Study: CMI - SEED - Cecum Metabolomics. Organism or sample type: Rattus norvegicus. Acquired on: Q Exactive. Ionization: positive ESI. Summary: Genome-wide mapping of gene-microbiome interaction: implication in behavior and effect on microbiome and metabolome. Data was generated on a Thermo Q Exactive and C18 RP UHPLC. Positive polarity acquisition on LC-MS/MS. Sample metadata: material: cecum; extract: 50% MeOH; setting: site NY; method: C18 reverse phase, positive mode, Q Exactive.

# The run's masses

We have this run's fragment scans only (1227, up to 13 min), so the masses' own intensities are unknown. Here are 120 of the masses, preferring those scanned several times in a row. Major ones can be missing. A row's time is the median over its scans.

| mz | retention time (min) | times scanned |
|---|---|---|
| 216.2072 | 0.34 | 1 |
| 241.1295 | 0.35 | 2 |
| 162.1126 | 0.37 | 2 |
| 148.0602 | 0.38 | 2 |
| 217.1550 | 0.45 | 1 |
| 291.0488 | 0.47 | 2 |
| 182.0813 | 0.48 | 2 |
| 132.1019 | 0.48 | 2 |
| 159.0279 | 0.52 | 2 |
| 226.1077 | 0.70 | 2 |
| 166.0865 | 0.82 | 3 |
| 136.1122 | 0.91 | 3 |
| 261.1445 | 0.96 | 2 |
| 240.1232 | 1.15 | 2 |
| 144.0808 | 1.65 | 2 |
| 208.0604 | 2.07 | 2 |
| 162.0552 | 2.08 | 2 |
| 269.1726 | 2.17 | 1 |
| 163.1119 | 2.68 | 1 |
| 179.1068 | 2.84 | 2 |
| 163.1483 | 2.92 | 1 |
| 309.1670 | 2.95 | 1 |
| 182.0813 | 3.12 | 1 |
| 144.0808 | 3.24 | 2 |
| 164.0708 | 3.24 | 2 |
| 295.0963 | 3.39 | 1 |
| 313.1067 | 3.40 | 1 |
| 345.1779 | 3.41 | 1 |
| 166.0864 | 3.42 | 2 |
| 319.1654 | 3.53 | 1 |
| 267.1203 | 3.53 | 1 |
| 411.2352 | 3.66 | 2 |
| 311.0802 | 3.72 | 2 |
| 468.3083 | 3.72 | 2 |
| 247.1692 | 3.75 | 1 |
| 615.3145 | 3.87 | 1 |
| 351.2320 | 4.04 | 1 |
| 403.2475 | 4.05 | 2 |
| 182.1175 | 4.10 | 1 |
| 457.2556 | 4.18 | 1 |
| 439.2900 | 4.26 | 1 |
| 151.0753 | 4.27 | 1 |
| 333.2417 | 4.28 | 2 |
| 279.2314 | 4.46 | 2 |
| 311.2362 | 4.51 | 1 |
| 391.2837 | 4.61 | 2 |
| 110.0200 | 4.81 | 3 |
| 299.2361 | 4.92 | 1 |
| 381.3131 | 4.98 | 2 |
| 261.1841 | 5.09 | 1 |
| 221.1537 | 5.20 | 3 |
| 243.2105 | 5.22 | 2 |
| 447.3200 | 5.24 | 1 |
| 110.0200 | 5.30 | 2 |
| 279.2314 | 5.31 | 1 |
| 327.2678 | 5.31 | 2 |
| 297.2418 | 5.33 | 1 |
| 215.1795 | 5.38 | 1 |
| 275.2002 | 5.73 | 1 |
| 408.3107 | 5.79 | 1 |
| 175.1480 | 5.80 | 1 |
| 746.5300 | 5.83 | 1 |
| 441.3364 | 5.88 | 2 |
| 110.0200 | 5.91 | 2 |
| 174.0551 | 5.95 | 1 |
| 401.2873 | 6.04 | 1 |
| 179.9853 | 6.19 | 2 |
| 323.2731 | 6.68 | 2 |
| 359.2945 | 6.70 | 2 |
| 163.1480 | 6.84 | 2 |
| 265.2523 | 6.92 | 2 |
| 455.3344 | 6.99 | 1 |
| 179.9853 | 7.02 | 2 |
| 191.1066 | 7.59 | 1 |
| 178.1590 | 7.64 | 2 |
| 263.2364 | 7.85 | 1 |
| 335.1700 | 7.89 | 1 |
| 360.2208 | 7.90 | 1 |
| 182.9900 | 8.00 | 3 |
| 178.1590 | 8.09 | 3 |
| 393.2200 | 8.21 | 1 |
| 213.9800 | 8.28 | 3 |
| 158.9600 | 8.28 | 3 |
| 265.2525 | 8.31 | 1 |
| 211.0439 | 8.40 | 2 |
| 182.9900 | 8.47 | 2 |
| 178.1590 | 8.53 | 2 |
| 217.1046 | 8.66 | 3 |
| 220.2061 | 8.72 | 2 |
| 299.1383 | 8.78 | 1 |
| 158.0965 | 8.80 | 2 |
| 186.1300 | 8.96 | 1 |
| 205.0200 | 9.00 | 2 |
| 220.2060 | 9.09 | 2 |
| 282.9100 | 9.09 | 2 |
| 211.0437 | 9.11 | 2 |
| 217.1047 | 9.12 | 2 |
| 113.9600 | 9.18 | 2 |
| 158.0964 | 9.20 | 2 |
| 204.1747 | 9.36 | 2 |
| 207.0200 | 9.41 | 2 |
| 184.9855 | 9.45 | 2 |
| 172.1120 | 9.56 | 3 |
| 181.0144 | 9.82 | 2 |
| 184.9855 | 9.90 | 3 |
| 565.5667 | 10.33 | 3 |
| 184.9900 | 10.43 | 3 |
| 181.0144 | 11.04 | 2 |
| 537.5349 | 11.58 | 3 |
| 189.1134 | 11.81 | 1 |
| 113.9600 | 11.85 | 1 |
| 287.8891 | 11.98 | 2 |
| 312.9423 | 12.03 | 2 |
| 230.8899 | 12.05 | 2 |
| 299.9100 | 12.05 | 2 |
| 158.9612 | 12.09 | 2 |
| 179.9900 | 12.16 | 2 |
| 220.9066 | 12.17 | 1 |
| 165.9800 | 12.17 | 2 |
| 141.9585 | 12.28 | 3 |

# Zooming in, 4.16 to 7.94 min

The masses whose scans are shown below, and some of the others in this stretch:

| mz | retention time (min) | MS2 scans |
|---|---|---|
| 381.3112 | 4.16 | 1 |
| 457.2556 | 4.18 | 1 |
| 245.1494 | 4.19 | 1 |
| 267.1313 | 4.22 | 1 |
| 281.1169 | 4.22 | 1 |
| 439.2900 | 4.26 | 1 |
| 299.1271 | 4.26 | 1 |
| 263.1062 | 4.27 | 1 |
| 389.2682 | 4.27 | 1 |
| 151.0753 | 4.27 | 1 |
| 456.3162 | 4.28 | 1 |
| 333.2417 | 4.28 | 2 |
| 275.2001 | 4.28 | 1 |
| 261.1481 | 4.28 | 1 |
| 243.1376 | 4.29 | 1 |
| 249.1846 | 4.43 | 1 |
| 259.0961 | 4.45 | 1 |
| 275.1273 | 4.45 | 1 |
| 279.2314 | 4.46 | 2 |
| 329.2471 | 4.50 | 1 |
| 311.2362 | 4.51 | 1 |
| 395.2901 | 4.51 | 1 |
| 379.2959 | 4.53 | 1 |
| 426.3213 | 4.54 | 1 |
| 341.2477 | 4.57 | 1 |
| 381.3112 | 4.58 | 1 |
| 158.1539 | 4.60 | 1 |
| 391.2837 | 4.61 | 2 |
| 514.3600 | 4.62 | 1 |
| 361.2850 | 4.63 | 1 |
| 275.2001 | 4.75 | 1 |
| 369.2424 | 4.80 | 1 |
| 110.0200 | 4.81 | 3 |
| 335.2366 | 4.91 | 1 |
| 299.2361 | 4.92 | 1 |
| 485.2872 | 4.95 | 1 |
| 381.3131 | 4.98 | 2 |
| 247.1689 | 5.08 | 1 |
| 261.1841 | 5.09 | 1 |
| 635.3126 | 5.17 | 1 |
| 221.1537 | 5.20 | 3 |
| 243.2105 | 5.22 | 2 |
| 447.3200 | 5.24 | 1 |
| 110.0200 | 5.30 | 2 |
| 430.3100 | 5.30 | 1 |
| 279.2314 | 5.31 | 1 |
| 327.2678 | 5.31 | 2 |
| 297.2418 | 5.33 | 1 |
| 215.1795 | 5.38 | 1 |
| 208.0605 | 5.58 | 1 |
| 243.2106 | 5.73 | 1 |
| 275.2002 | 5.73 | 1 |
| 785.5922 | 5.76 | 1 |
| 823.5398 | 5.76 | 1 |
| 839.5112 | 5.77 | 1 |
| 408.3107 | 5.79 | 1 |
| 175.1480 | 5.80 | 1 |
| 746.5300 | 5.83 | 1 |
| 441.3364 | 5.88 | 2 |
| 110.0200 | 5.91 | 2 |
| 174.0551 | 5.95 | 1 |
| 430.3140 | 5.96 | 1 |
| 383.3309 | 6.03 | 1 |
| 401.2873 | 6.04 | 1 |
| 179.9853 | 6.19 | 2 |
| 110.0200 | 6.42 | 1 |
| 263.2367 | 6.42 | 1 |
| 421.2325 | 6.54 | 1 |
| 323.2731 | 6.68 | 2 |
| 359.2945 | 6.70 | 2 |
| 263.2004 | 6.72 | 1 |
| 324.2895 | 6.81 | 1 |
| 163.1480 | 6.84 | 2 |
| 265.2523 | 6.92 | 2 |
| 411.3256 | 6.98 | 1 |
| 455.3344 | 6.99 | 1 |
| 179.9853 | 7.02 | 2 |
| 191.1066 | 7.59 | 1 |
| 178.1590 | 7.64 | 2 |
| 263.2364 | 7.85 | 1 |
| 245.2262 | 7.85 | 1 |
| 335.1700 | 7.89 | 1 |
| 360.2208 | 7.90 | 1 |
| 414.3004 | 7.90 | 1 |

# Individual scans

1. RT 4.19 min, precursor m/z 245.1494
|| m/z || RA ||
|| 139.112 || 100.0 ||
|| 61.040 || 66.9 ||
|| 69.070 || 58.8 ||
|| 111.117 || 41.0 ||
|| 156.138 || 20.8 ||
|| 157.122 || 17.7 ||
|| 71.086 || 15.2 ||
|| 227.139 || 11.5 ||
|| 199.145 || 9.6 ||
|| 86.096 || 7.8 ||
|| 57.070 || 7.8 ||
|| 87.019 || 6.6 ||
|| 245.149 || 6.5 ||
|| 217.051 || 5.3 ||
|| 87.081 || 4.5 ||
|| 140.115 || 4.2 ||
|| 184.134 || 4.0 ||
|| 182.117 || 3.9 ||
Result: [M+H]+ of C11H20N2O4; best candidate, uncertain: 2-(carbamoylcarbamoyl)-2-ethyl-3-methylhexanoic acid, CCCC(C)C(CC)(C(=O)O)C(=O)NC(N)=O. Confidence 0.67.
Peak assignments: 57.070: C4H9+; 69.070: C5H9+; 71.086: C5H11+; 86.096: C5H12N+; 87.019: C2H3N2O2+; 87.081: C5H11O+; 111.117: C8H15+; 139.112: C9H15O+; 156.138: C9H18NO+ loss of C2H3NO3; 157.122: C9H17O2+ loss of C2H4N2O2; 184.134: C10H18NO2+ loss of CH3NO2; 199.145: C10H19N2O2+ loss of CH2O2; 227.139: C11H19N2O3+ loss of H2O; 245.149: C11H21N2O4+ (precursor)
Candidates for C11H20N2O4 [M+H]+, with the chance of each: 2-(carbamoylcarbamoyl)-2-ethyl-3-methylhexanoic acid, CCCC(C)C(CC)(C(=O)O)C(=O)NC(N)=O 0.67; not listed 0.33

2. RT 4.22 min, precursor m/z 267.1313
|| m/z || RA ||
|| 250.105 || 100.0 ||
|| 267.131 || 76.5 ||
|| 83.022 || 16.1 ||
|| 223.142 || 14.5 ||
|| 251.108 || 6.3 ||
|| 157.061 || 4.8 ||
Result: Elutes with scan 1, and the two masses fit one molecule, C11H20N2O4, as [M+H]+ there and [M+Na]+ here. So this ion is probably C11H20N2NaO4+.
Peak assignments: 157.061: C6H9N2O3+; 223.142: C10H20N2NaO2+ loss of CO2; 250.105: C11H17NNaO4+ loss of NH3; 267.131: C11H20N2NaO4+ (precursor)
Candidates for C11H20N2O4 [M+Na]+, with the chance of each: 2-(carbamoylcarbamoyl)-2-ethyl-3-methylhexanoic acid, CCCC(C)C(CC)(C(=O)O)C(=O)NC(N)=O 0.25; not listed 0.75

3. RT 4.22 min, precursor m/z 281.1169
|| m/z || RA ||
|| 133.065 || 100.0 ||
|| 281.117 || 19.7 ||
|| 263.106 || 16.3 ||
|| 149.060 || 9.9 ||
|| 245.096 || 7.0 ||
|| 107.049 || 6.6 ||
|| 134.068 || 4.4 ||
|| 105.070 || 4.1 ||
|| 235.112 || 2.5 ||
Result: Composition C18H17O3+; not identified further. Confidence 0.98.
Peak assignments: 105.070: C8H9+; 107.049: C7H7O+; 133.065: C9H9O+; 149.060: C9H9O2+; 245.096: C18H13O+ loss of 2 H2O; 263.106: C18H15O2+ loss of H2O; 281.117: C18H17O3+ (precursor)

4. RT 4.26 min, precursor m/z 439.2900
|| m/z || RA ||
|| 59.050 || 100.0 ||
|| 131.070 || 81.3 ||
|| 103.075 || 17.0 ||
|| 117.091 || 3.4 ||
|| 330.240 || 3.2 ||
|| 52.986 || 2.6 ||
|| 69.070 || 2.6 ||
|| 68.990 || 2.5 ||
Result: Likely formula C21H42O9 ([M+H]+, ion C21H43O9+). Confidence 0.98. Class: Organooxygen compounds.
Peak assignments: 59.050: C3H7O+; 103.075: C5H11O2+; 131.070: C6H11O3+
Candidates for C21H42O9 [M+H]+, with the chance of each: CC(O)COC(C)COC(C)COC(C)COC(C)COC(C)COC(C)C(=O)O (in silico) 0.17; CC(O)COC(C)COC(C)COC(C)COC(C)COC(C)COCCC(=O)O 0.08; not listed 0.75

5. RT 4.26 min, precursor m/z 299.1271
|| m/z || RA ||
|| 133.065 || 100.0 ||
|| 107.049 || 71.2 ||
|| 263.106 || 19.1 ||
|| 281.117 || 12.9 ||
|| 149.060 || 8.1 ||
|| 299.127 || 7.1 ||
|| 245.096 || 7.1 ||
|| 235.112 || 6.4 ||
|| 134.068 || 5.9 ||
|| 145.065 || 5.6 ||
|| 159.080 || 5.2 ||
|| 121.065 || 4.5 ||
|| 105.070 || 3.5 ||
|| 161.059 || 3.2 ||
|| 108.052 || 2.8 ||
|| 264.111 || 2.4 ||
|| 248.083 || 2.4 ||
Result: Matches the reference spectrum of Enterolactone. Formula C18H18O4, ion [M+H]+, structure O=C1OCC(Cc2cccc(O)c2)C1Cc1cccc(O)c1.
Peak assignments: 105.070: C8H9+; 107.049: C7H7O+; 121.065: C8H9O+; 133.065: C9H9O+; 145.065: C10H9O+; 149.060: C9H9O2+; 159.080: C11H11O+; 161.059: C10H9O2+; 235.112: C17H15O+ loss of CH2O2 + H2O; 245.096: C18H13O+ loss of 3 H2O; 263.106: C18H15O2+ loss of 2 H2O; 281.117: C18H17O3+ loss of H2O; 299.127: C18H19O4+ (precursor)

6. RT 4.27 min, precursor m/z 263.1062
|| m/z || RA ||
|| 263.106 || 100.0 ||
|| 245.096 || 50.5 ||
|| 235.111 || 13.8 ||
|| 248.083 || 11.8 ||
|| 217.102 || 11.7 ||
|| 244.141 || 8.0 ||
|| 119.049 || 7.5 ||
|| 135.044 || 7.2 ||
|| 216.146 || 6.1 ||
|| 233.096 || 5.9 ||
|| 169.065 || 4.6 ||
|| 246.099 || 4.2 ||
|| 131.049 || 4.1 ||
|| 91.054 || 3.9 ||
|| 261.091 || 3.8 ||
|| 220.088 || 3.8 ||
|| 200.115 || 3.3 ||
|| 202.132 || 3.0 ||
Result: Comes out with scan 5, and the two masses fit one molecule, C18H18O4, as [M+H]+ there and [M+H-2H2O]+ here. The ion is then C18H15O2+.
Peak assignments: 91.054: C7H7+; 119.049: C8H7O+; 131.049: C9H7O+; 135.044: C8H7O2+; 169.065: C12H9O+ loss of C6H6O; 217.102: C17H13+ loss of CH2O2; 233.096: C17H13O+ loss of CH2O; 235.111: C17H15O+ loss of CO; 245.096: C18H13O+ loss of H2O; 248.083: C17H12O2+•; 263.106: C18H15O2+ (precursor)

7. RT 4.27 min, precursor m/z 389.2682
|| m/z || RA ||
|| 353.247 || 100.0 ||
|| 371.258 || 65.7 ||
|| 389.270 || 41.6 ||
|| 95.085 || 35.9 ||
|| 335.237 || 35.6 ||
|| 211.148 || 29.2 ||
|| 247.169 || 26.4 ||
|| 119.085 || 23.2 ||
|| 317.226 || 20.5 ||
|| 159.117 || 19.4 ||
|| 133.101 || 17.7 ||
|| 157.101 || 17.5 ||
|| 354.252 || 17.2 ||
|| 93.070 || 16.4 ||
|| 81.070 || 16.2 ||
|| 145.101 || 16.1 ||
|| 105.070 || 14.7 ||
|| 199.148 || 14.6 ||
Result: Composition C24H37O4+; not identified further. Confidence 1.00.
Peak assignments: 81.070: C6H9+; 93.070: C7H9+; 95.085: C7H11+; 105.070: C8H9+; 119.085: C9H11+; 133.101: C10H13+; 145.101: C11H13+; 157.101: C12H13+; 159.117: C12H15+; 199.148: C15H19+; 211.148: C16H19+; 247.169: C16H23O2+; 317.226: C24H29+; 335.237: C24H31O+ loss of 3 H2O; 353.247: C24H33O2+ loss of 2 H2O; 371.258: C24H35O3+ loss of H2O; 389.270: C24H37O4+ (precursor)

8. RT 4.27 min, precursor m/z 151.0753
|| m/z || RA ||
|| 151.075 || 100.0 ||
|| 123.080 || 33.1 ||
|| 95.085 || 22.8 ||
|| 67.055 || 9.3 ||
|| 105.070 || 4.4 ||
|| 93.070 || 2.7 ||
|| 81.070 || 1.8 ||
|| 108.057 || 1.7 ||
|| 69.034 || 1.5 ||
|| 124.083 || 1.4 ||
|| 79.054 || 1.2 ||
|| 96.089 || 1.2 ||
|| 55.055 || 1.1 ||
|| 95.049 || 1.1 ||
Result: Level 3: related to the [M+H]+ ion of 4-Methylcatechol, Cc1ccc(O)c(O)c1, with +C2H2 (+26.0157 Da). 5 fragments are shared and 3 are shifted. So [M+H]+ of C9H10O2. Likely change: C2H2 more (two carbons and a double bond). The link is tentative.
Peak assignments: 55.055: C4H7+ loss of C5H4O2; 67.055: C5H7+ loss of C4H4O2; 69.034: C4H5O+ loss of C5H6O; 79.054: C6H7+ loss of C3H4O2; 81.070: C6H9+ loss of C3H2O2; 93.070: C7H9+ loss of C2H2O2; 95.049: C6H7O+ loss of C3H4O; 95.085: C7H11+ loss of C2O2; 105.070: C8H9+ loss of CH2O2; 123.080: C8H11O+ loss of CO; 151.075: C9H11O2+ (precursor)

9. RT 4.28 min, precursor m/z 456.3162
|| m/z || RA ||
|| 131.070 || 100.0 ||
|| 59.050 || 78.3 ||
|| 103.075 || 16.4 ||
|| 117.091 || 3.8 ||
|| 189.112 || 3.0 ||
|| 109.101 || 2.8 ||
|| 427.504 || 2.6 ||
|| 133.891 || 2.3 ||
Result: Comes out with scan 4, and the two masses fit one molecule, C21H42O9, as [M+H]+ there and [M+NH4]+ here. So this ion is probably C21H46NO9+.
Peak assignments: 59.050: C3H7O+; 103.075: C5H11O2+; 131.070: C6H11O3+
Candidates for C21H42O9 [M+NH4]+, with the chance of each: CC(O)COC(C)COC(C)COC(C)COC(C)COC(C)COC(C)C(=O)O (in silico) 0.15; CC(O)COC(C)COC(C)COC(C)COC(C)COC(C)COCCC(=O)O 0.05; not listed 0.80

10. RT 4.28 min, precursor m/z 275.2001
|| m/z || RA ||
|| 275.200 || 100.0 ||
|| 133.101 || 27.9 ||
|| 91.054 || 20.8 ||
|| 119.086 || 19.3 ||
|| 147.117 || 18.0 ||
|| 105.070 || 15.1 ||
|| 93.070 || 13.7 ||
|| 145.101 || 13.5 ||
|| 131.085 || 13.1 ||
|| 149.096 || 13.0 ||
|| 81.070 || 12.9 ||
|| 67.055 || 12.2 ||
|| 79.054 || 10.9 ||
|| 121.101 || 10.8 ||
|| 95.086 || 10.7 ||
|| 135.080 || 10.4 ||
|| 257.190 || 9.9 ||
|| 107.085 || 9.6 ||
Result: Composition C18H27O2+; not identified further. Confidence 1.00. Class: Fatty Acyls. Possibly formed in the source.
Peak assignments: 67.055: C5H7+; 79.054: C6H7+; 81.070: C6H9+; 91.054: C7H7+; 93.070: C7H9+; 95.086: C7H11+; 105.070: C8H9+; 107.085: C8H11+; 119.086: C9H11+; 121.101: C9H13+; 131.085: C10H11+; 133.101: C10H13+; 135.080: C9H11O+; 145.101: C11H13+; 147.117: C11H15+; 149.096: C10H13O+; 257.190: C18H25O+ loss of H2O; 275.200: C18H27O2+ (precursor)

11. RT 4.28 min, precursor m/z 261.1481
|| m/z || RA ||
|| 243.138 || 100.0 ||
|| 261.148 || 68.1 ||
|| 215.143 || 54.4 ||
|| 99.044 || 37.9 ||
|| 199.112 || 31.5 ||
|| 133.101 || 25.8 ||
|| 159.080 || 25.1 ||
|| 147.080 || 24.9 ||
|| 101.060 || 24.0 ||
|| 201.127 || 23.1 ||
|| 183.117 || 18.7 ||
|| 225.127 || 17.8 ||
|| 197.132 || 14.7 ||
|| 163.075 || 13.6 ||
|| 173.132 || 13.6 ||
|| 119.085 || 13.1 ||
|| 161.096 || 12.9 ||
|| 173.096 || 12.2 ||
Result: Likely formula C16H20O3 ([M+H]+, ion C16H21O3+). Confidence 0.81.
Peak assignments: 99.044: C5H7O2+; 101.060: C5H9O2+; 119.085: C9H11+; 133.101: C10H13+; 147.080: C10H11O+; 159.080: C11H11O+; 161.096: C11H13O+; 163.075: C10H11O2+ loss of C6H10O; 173.096: C12H13O+ loss of C4H8O2; 173.132: C13H17+ loss of C3H4O3; 183.117: C14H15+ loss of C2H6O3; 197.132: C15H17+ loss of CH2O2 + H2O; 199.112: C14H15O+ loss of C2H6O2; 201.127: C14H17O+ loss of C2H4O2; 215.143: C15H19O+ loss of CH2O2; 225.127: C16H17O+ loss of 2 H2O; 243.138: C16H19O2+ loss of H2O; 261.148: C16H21O3+ (precursor)
Candidates, with the chance of each: CC(O)C=CC1C=CC(=O)C1=CCCCCCC(=O)O as [M+H-H2O]+ 0.07; CC=CCC1C=CC(=O)C1=CCC1CCCC(=O)O1 as [M+H]+ 0.05; not listed 0.88

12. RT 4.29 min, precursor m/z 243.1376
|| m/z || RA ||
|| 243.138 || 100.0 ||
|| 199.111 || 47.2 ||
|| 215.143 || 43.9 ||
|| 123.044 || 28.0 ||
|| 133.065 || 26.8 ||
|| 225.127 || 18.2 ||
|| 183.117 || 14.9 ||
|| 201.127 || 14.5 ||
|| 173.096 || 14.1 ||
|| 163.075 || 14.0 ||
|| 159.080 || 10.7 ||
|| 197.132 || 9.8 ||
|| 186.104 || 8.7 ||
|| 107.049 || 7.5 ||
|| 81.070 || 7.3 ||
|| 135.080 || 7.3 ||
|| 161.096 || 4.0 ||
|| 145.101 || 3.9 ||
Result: Appears at about the same time as scan 11, and the two masses fit one molecule, C16H20O3, as [M+H]+ there and [M+H-H2O]+ here. So this ion is probably C16H19O2+.
Peak assignments: 81.070: C6H9+; 107.049: C7H7O+; 123.044: C7H7O2+; 133.065: C9H9O+; 135.080: C9H11O+; 145.101: C11H13+ loss of C5H6O2; 159.080: C11H11O+ loss of C5H8O; 161.096: C11H13O+ loss of C5H6O; 163.075: C10H11O2+ loss of C6H8; 173.096: C12H13O+ loss of C4H6O; 183.117: C14H15+ loss of C2H4O2; 186.104: C13H14O+•; 197.132: C15H17+ loss of CH2O2; 199.111: C14H15O+ loss of C2H4O; 201.127: C14H17O+ loss of C2H2O; 215.143: C15H19O+ loss of CO; 225.127: C16H17O+ loss of H2O; 243.138: C16H19O2+ (precursor)

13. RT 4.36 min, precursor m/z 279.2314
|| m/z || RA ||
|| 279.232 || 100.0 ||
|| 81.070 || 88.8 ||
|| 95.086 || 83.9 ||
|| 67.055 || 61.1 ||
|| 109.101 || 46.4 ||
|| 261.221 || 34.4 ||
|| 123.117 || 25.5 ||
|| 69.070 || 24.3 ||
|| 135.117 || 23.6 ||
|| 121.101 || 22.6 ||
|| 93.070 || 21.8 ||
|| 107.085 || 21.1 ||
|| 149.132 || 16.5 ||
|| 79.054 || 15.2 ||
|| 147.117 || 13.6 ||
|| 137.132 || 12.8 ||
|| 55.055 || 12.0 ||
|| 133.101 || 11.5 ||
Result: Composition C18H31O2+; not identified further. Confidence 1.00.
Peak assignments: 55.055: C4H7+; 67.055: C5H7+; 69.070: C5H9+; 79.054: C6H7+; 81.070: C6H9+; 93.070: C7H9+; 95.086: C7H11+; 107.085: C8H11+; 109.101: C8H13+; 121.101: C9H13+; 123.117: C9H15+; 133.101: C10H13+; 135.117: C10H15+; 137.132: C10H17+; 147.117: C11H15+; 149.132: C11H17+; 261.221: C18H29O+ loss of H2O; 279.232: C18H31O2+ (precursor)

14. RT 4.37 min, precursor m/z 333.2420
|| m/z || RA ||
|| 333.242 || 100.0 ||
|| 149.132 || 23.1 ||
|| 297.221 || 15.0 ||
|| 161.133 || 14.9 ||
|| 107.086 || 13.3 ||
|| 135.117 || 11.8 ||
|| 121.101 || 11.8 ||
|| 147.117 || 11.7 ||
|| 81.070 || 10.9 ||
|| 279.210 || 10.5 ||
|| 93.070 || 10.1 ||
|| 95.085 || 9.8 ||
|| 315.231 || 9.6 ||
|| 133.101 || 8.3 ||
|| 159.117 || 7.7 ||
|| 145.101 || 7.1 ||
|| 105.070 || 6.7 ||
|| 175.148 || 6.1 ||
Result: Likely formula C21H32O3 ([M+H]+, ion C21H33O3+). Confidence 0.93. Class: Steroids and steroid derivatives.
Peak assignments: 81.070: C6H9+; 93.070: C7H9+; 95.085: C7H11+; 105.070: C8H9+; 107.086: C8H11+; 121.101: C9H13+; 133.101: C10H13+; 135.117: C10H15+; 145.101: C11H13+; 147.117: C11H15+; 149.132: C11H17+; 159.117: C12H15+; 161.133: C12H17+; 175.148: C13H19+; 279.210: C21H27+ loss of 3 H2O; 297.221: C21H29O+ loss of 2 H2O; 315.231: C21H31O2+ loss of H2O; 333.242: C21H33O3+ (precursor)
Candidates for C21H32O3 [M+H]+, with the chance of each: CC12CCC3C(CCC4CC(O)CCC43C)C1CC=C2C(=O)CO (in silico) 0.10; Alfaxalone, CC(=O)C1CCC2C3CCC4CC(O)CCC4(C)C3C(=O)CC12C 0.07; CC(=O)C1=CC(O)C2C3CCC4CC(O)CCC4(C)C3CCC12C 0.06; CC(=O)C1CC2C3CCC4CC(O)CCC4(C)C3CCC2(C)C1=O 0.04; CC(=O)C12OC1CC1C3CCC4CC(O)CCC4(C)C3CCC12C 0.03; not listed 0.70

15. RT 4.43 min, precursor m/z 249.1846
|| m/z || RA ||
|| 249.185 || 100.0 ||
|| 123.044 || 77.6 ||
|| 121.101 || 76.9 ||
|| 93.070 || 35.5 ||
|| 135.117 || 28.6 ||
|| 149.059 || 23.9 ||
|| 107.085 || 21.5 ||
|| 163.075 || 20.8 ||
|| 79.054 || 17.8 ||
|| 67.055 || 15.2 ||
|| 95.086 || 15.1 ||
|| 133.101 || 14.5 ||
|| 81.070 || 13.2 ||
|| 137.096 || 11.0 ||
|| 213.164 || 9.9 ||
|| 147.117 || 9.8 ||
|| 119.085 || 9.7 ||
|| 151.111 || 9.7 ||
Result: Composition C16H25O2+; not identified further. Confidence 1.00.
Peak assignments: 67.055: C5H7+; 79.054: C6H7+; 81.070: C6H9+; 93.070: C7H9+; 95.086: C7H11+; 107.085: C8H11+; 119.085: C9H11+; 121.101: C9H13+; 123.044: C7H7O2+; 133.101: C10H13+; 135.117: C10H15+; 137.096: C9H13O+; 147.117: C11H15+; 149.059: C9H9O2+; 151.111: C10H15O+ loss of C6H10O; 163.075: C10H11O2+ loss of C6H14; 213.164: C16H21+ loss of 2 H2O; 249.185: C16H25O2+ (precursor)

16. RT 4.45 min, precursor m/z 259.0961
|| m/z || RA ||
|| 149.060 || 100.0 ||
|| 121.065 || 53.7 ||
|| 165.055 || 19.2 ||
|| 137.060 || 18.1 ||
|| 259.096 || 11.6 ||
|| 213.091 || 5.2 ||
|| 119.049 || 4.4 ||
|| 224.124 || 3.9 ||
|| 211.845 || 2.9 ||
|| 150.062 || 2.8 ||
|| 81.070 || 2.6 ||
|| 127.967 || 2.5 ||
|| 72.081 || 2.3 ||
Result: Composition C15H15O4+; not identified further. Confidence 1.00.
Peak assignments: 119.049: C8H7O+; 121.065: C8H9O+; 137.060: C8H9O2+; 149.060: C9H9O2+; 165.055: C9H9O3+ loss of C6H6O; 213.091: C14H13O2+ loss of CH2O2; 259.096: C15H15O4+ (precursor)

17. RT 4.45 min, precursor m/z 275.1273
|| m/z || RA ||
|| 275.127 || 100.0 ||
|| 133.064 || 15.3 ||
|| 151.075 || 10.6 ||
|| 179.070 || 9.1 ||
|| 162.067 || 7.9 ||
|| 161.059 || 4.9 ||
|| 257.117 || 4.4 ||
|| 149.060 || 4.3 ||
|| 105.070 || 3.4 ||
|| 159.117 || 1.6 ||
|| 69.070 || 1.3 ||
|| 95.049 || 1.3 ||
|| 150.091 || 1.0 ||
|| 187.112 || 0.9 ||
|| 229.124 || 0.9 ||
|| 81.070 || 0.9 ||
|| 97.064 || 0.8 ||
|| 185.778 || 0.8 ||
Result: Composition C16H19O4+; not identified further. Confidence 0.99.
Peak assignments: 69.070: C5H9+; 81.070: C6H9+; 95.049: C6H7O+; 97.064: C6H9O+; 105.070: C8H9+; 133.064: C9H9O+; 149.060: C9H9O2+; 151.075: C9H11O2+; 159.117: C12H15+; 161.059: C10H9O2+; 162.067: C10H10O2+•; 179.070: C10H11O3+ loss of C6H8O; 187.112: C13H15O+ loss of C3H4O3; 257.117: C16H17O3+ loss of H2O; 275.127: C16H19O4+ (precursor)

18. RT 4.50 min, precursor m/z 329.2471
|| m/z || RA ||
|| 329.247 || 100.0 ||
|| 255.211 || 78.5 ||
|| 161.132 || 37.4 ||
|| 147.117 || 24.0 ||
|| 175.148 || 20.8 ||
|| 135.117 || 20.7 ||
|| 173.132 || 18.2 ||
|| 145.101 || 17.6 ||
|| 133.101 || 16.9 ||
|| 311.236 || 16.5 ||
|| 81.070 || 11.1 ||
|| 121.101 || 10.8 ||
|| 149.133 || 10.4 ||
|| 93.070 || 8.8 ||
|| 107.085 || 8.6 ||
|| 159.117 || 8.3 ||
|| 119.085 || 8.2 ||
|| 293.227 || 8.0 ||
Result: Composition C22H33O2+; not identified further. Confidence 1.00. Class: Steroids and steroid derivatives.
Peak assignments: 81.070: C6H9+; 93.070: C7H9+; 107.085: C8H11+; 119.085: C9H11+; 121.101: C9H13+; 133.101: C10H13+; 135.117: C10H15+; 145.101: C11H13+; 147.117: C11H15+; 149.133: C11H17+; 159.117: C12H15+; 161.132: C12H17+; 173.132: C13H17+; 175.148: C13H19+; 255.211: C19H27+ loss of C3H6O2; 293.227: C22H29+ loss of 2 H2O; 311.236: C22H31O+ loss of H2O; 329.247: C22H33O2+ (precursor)

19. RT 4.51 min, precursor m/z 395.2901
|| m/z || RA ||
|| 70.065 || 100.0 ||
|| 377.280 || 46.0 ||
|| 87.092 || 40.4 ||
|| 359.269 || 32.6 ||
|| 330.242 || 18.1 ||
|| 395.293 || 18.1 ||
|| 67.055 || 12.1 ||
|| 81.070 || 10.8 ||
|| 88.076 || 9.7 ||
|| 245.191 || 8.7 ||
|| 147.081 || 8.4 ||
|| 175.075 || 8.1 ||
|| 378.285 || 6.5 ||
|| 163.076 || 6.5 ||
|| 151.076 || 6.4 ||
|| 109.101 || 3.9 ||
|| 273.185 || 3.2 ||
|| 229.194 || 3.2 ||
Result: Likely formula C22H38N2O4 ([M+H]+, ion C22H39N2O4+). Confidence 0.84.
Peak assignments: 67.055: C5H7+; 70.065: C4H8N+; 81.070: C6H9+; 87.092: C4H11N2+; 88.076: C4H10NO+; 147.081: C10H11O+; 151.076: C9H11O2+; 163.076: C10H11O2+; 175.075: C11H11O2+; 245.191: C17H25O+; 330.242: C21H32NO2+; 359.269: C22H35N2O2+ loss of 2 H2O; 377.280: C22H37N2O3+ loss of H2O; 395.293: C22H39N2O4+ (precursor)

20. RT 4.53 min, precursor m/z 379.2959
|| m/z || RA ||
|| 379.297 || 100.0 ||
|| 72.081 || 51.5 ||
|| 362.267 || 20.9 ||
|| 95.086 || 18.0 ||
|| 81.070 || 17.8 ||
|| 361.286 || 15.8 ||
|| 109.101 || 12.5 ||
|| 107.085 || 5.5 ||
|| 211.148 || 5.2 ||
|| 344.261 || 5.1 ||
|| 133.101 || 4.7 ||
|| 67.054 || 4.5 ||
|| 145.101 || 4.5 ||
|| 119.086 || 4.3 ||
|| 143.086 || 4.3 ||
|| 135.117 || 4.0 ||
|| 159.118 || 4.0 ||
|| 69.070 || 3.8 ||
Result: Composition C22H39N2O3+; not identified further. Confidence 0.99.
Peak assignments: 67.054: C5H7+; 69.070: C5H9+; 72.081: C4H10N+; 81.070: C6H9+; 95.086: C7H11+; 107.085: C8H11+; 109.101: C8H13+; 119.086: C9H11+; 133.101: C10H13+; 135.117: C10H15+; 143.086: C11H11+; 145.101: C11H13+; 159.118: C12H15+; 361.286: C22H37N2O2+ loss of H2O; 379.297: C22H39N2O3+ (precursor)

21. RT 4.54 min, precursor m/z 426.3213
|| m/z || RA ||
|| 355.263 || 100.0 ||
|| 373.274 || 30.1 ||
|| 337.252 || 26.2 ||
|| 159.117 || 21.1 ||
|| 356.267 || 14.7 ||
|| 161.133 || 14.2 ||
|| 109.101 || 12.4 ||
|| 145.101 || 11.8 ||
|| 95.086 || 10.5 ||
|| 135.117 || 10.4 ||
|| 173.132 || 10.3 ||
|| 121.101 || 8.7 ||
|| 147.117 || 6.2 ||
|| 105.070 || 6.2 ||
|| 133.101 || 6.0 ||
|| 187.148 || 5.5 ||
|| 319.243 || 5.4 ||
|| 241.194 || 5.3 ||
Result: Tentative: cholic acid (C24H40O5, [M+NH4]+), C(=O)(O)CCC(C)C1CCC2C3C(O)CC4CC(O)CCC4(C)C3CC(O)C12C, or a close isomer.
Peak assignments: 95.086: C7H11+; 105.070: C8H9+; 109.101: C8H13+; 121.101: C9H13+; 133.101: C10H13+; 135.117: C10H15+; 145.101: C11H13+; 147.117: C11H15+; 159.117: C12H15+; 161.133: C12H17+; 173.132: C13H17+; 187.148: C14H19+; 337.252: C24H33O+; 355.263: C24H35O2+; 373.274: C24H37O3+ loss of 2 H2O + NH3

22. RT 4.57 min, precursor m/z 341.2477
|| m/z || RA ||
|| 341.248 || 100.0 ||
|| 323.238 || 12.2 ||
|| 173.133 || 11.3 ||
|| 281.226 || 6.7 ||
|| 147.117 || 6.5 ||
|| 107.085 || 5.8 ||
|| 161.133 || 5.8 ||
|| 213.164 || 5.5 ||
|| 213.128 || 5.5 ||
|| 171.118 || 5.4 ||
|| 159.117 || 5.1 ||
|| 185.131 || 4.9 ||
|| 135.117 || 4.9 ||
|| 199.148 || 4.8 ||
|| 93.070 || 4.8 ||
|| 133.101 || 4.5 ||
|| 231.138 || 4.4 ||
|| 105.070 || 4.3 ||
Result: Likely formula C23H36O4 ([M+H-2H2O]+, ion C23H33O2+). Confidence 0.82.
Peak assignments: 93.070: C7H9+; 105.070: C8H9+; 107.085: C8H11+; 133.101: C10H13+; 135.117: C10H15+; 147.117: C11H15+; 159.117: C12H15+; 161.133: C12H17+; 171.118: C13H15+; 173.133: C13H17+; 199.148: C15H19+; 213.128: C15H17O+; 213.164: C16H21+; 231.138: C15H19O2+; 281.226: C21H29+ loss of C2H4O2; 323.238: C23H31O+ loss of H2O; 341.248: C23H33O2+ (precursor)
Candidates for C23H36O4 [M+H-2H2O]+, with the chance of each: CC(CC(=O)O)C1=CCC2C3CCC4CC(O)CCC4(C)C3CC(O)C12C 0.10; CC(CC(=O)O)C1C=CC2C3C(O)CC4CC(O)CCC4(C)C3CCC12C (in silico) 0.08; CC(=O)C1C(CC(=O)O)CC2C3CCC4CC(O)CCC4(C)C3CCC21C 0.05; not listed 0.77

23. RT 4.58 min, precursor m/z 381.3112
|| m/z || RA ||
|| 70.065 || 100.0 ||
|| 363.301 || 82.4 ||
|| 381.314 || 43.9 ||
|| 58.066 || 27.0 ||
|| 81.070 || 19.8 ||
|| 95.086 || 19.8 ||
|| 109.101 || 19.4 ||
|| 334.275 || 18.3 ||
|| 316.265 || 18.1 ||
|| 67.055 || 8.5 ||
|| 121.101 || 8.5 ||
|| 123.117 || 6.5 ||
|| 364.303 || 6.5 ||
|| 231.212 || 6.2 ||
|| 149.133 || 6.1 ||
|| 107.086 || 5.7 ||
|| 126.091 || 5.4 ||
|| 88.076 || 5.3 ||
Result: Likely formula C22H40N2O3 ([M+H]+, ion C22H41N2O3+). Confidence 0.81.
Peak assignments: 58.066: C3H8N+; 67.055: C5H7+; 70.065: C4H8N+; 81.070: C6H9+; 88.076: C4H10NO+; 95.086: C7H11+; 107.086: C8H11+; 109.101: C8H13+; 121.101: C9H13+; 123.117: C9H15+; 126.091: C7H12NO+; 149.133: C11H17+; 316.265: C21H34NO+; 334.275: C21H36NO2+ loss of CH5NO; 363.301: C22H39N2O2+ loss of H2O; 381.314: C22H41N2O3+ (precursor)

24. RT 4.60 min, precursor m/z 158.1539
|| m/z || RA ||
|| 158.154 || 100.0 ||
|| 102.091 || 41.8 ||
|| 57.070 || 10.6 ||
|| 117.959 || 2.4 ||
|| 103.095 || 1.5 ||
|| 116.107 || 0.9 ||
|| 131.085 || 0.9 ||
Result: Likely formula C9H19NO ([M+H]+, ion C9H20NO+). Confidence 0.98.
Peak assignments: 57.070: C4H9+; 102.091: C5H12NO+ loss of C4H8; 158.154: C9H20NO+ (precursor)

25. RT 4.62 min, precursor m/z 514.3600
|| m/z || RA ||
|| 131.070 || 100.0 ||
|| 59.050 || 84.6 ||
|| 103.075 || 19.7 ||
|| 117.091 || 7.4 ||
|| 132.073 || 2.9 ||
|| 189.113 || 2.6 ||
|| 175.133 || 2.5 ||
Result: Likely formula C24H48O10 ([M+NH4]+, ion C24H52NO10+). Confidence 0.98.
Peak assignments: 59.050: C3H7O+; 103.075: C5H11O2+; 117.091: C6H13O2+; 131.070: C6H11O3+
Candidates for C24H48O10 [M+NH4]+, with the chance of each: CC(O)COC(C)COC(C)COC(C)COC(C)COC(C)COC(C)COC(C)C(=O)O (in silico) 0.16; CC(O)COC(C)COC(C)COC(C)C(=O)OC(C)COC(C)COC(C)COC(C)CO 0.08; CC(O)COC(C)COC(C)COC(C)COC(C)COC(C)COC(C)COCCC(=O)O 0.04; not listed 0.72

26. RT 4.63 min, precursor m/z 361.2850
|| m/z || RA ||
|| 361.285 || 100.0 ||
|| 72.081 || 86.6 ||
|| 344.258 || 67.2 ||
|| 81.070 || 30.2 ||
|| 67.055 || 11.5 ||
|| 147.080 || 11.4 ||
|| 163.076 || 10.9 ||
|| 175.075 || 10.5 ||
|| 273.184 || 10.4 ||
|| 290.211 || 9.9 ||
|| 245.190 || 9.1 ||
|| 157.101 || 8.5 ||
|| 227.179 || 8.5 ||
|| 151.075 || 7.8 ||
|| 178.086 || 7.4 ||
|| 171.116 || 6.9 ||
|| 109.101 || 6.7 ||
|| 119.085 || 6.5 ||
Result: Composition C22H37N2O2+; not identified further. Confidence 0.99.
Peak assignments: 67.055: C5H7+; 72.081: C4H10N+; 81.070: C6H9+; 109.101: C8H13+; 119.085: C9H11+; 147.080: C10H11O+; 151.075: C9H11O2+; 157.101: C12H13+; 163.076: C10H11O2+; 171.116: C13H15+; 175.075: C11H11O2+; 178.086: C10H12NO2+; 227.179: C17H23+; 245.190: C17H25O+; 273.184: C18H25O2+ loss of C4H12N2; 290.211: C18H28NO2+ loss of C4H9N; 344.258: C22H34NO2+ loss of NH3; 361.285: C22H37N2O2+ (precursor)

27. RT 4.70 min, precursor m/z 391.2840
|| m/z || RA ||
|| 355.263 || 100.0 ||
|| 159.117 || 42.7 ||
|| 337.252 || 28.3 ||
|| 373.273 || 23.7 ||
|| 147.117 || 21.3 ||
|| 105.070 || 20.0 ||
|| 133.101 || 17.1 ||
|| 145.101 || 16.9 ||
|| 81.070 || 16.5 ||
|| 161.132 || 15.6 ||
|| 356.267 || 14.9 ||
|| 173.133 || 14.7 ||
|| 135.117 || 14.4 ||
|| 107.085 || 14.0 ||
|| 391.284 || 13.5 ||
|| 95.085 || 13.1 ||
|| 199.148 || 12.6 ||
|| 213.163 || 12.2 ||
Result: Elutes with scan 21, and the two masses fit one molecule, C24H40O5, as [M+NH4]+ there and [M+H-H2O]+ here. That would make the ion C24H39O4+.
Peak assignments: 81.070: C6H9+; 95.085: C7H11+; 105.070: C8H9+; 107.085: C8H11+; 133.101: C10H13+; 135.117: C10H15+; 145.101: C11H13+; 147.117: C11H15+; 159.117: C12H15+; 161.132: C12H17+; 173.133: C13H17+; 199.148: C15H19+; 213.163: C16H21+; 337.252: C24H33O+ loss of 3 H2O; 355.263: C24H35O2+ loss of 2 H2O; 373.273: C24H37O3+ loss of H2O; 391.284: C24H39O4+ (precursor)
Candidates for C24H38O4 [M+H]+, with the chance of each: CC(CCC(=O)O)C1CCC2C3CC(=O)C4CC(O)CCC4(C)C3CCC12C 0.09; 3beta,7beta-Dihydroxychol-5-en-24-oic Acid, CC(CCC(=O)O)C1CCC2C3C(O)C=C4CC(O)CCC4(C)C3CCC12C 0.05; not listed 0.86

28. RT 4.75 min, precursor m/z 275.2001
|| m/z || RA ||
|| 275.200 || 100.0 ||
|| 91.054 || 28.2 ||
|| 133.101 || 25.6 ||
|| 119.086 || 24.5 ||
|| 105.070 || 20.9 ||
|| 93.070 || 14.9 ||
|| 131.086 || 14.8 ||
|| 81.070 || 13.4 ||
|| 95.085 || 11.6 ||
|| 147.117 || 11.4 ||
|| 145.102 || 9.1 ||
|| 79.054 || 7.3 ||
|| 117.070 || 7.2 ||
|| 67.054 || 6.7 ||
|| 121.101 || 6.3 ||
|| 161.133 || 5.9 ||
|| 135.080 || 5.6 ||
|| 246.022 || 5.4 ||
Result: Composition C18H27O2+; not identified further. Confidence 1.00.
Peak assignments: 67.054: C5H7+; 79.054: C6H7+; 81.070: C6H9+; 91.054: C7H7+; 93.070: C7H9+; 95.085: C7H11+; 105.070: C8H9+; 117.070: C9H9+; 119.086: C9H11+; 121.101: C9H13+; 131.086: C10H11+; 133.101: C10H13+; 135.080: C9H11O+; 145.102: C11H13+; 147.117: C11H15+; 161.133: C12H17+; 275.200: C18H27O2+ (precursor)

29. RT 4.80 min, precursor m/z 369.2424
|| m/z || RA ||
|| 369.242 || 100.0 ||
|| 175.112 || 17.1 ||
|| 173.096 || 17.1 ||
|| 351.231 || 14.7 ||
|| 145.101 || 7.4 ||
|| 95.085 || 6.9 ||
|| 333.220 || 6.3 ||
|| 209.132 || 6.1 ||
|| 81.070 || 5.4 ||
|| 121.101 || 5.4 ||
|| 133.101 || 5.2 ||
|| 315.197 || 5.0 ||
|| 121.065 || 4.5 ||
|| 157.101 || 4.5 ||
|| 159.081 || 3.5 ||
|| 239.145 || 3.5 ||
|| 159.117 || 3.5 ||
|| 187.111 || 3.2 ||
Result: Composition C24H33O3+; not identified further. Confidence 1.00. Class: Steroids and steroid derivatives.
Peak assignments: 81.070: C6H9+; 95.085: C7H11+; 121.065: C8H9O+; 121.101: C9H13+; 133.101: C10H13+; 145.101: C11H13+; 157.101: C12H13+; 159.081: C11H11O+; 159.117: C12H15+; 173.096: C12H13O+; 175.112: C12H15O+; 187.111: C13H15O+; 209.132: C16H17+; 333.220: C24H29O+ loss of 2 H2O; 351.231: C24H31O2+ loss of H2O; 369.242: C24H33O3+ (precursor)

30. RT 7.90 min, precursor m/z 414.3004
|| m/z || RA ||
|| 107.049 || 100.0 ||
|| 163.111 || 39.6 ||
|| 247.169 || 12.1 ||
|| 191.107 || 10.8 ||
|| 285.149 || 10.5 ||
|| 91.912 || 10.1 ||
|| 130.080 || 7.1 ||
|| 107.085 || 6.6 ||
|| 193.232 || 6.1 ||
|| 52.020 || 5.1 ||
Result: Likely formula C26H36O3 ([M+NH4]+, ion C26H40NO3+). Confidence 0.88.
Peak assignments: 107.049: C7H7O+; 107.085: C8H11+; 163.111: C11H15O+; 191.107: C12H15O2+; 247.169: C16H23O2+; 285.149: C18H21O3+

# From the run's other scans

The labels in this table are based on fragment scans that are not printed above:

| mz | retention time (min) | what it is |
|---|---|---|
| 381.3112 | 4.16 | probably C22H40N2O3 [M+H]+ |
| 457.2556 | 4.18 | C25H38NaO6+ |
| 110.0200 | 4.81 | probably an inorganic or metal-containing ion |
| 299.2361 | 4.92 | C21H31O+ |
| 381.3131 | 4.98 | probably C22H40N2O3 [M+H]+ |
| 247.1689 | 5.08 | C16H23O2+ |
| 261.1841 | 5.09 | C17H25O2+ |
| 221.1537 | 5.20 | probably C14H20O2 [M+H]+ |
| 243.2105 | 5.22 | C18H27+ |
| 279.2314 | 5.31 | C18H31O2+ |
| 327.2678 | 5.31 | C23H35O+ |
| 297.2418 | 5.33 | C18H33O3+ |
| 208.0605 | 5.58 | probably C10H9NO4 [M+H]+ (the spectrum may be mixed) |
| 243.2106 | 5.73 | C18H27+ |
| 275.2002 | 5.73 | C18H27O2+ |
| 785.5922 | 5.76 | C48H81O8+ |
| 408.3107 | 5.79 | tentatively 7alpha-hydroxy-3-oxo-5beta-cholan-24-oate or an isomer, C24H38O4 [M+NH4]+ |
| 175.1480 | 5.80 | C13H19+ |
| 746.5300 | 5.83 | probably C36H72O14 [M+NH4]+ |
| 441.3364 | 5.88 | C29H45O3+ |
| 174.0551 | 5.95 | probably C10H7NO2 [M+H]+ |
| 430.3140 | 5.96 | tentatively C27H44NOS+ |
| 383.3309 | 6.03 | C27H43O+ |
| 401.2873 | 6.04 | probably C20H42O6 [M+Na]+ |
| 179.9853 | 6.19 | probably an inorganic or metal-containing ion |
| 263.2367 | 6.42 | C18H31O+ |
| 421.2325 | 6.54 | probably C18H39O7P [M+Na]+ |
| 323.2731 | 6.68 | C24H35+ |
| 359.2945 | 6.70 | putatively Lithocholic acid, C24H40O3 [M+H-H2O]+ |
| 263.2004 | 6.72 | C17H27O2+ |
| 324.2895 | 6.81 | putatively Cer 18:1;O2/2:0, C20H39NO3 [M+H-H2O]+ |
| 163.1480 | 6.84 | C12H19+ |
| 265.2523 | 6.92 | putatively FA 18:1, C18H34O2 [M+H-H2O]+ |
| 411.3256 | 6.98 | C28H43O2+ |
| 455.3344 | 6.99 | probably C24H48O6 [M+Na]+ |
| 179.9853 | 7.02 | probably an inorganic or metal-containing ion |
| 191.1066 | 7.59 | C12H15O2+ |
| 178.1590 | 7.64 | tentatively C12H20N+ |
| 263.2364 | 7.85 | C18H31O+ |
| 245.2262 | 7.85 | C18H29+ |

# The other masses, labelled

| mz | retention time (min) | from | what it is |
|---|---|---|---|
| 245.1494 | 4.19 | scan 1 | tentatively 2-(carbamoylcarbamoyl)-2-ethyl-3-methylhexanoic acid, C11H20N2O4 [M+H]+ |
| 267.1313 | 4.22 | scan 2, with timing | probably [M+Na]+ of the molecule that gives 245.1494 (C11H20N2O4) |
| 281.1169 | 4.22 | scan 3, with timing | probably [M+H-H2O]+ of the molecule that gives 299.1271 (putatively Enterolactone) |
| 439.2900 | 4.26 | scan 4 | probably C21H42O9 [M+H]+ |
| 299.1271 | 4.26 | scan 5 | putatively Enterolactone, C18H18O4 [M+H]+ |
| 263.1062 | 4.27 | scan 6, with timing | probably [M+H-2H2O]+ of the molecule that gives 299.1271 (putatively Enterolactone) |
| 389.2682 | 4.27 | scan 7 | C24H37O4+ |
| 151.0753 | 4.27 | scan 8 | probably C9H10O2 [M+H]+ |
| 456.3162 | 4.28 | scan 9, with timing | probably [M+NH4]+ of the molecule that gives 439.2900 (C21H42O9) |
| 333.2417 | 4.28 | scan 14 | probably C21H32O3 [M+H]+ |
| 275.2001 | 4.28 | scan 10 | C18H27O2+ |
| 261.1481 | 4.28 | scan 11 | probably C16H20O3 [M+H]+ |
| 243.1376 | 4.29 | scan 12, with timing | probably [M+H-H2O]+ of the molecule that gives 261.1481 (C16H20O3) |
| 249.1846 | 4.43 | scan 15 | C16H25O2+ |
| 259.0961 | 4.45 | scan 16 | C15H15O4+ |
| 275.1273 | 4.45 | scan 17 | C16H19O4+ |
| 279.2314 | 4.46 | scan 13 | C18H31O2+ |
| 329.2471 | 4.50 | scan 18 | C22H33O2+ |
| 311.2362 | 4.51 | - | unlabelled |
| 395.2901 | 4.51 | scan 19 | probably C22H38N2O4 [M+H]+ |
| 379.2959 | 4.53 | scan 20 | C22H39N2O3+ |
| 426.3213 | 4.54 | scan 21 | tentatively cholic acid or an isomer, C24H40O5 [M+NH4]+ |
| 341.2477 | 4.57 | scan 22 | probably C23H36O4 [M+H-2H2O]+ |
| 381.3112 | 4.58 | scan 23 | probably C22H40N2O3 [M+H]+ |
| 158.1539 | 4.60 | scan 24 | probably C9H19NO [M+H]+ |
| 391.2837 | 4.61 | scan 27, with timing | probably [M+H-H2O]+ of the molecule that gives 426.3213 (tentatively cholic acid or an isomer) |
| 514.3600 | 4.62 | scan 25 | probably C24H48O10 [M+NH4]+ |
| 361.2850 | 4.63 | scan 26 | C22H37N2O2+ |
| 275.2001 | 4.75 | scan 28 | C18H27O2+ |
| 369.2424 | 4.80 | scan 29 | C24H33O3+ |
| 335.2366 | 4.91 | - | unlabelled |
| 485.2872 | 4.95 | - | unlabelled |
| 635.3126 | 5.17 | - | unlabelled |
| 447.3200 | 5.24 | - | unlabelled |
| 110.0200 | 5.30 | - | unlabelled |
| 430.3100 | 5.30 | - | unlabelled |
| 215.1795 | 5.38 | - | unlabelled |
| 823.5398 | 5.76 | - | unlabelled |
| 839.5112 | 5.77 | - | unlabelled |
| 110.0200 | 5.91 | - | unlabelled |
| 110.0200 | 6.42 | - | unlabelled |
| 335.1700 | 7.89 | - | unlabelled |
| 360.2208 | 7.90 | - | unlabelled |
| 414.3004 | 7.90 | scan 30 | probably C26H36O3 [M+NH4]+ |

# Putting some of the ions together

- At 4.19 min, 2 masses probably come from one molecule, tentatively 2-(carbamoylcarbamoyl)-2-ethyl-3-methylhexanoic acid (C11H20N2O4): 245.1494 [M+H]+ and 267.1313 [M+Na]+.
- At 4.26 min, 2 masses probably come from one molecule, C21H42O9: 439.2900 [M+H]+ and 456.3162 [M+NH4]+.
- At 4.26 min, 3 masses probably come from one molecule, putatively Enterolactone (C18H18O4): 299.1271 [M+H]+, 281.1169 [M+H-H2O]+ and 263.1062 [M+H-2H2O]+.
- At 4.28 min, 2 masses probably come from one molecule, C16H20O3: 261.1481 [M+H]+ and 243.1376 [M+H-H2O]+.
- At 4.54 min, 2 masses probably come from one molecule, tentatively cholic acid or an isomer (C24H40O5): 426.3213 [M+NH4]+ and 391.2837 [M+H-H2O]+.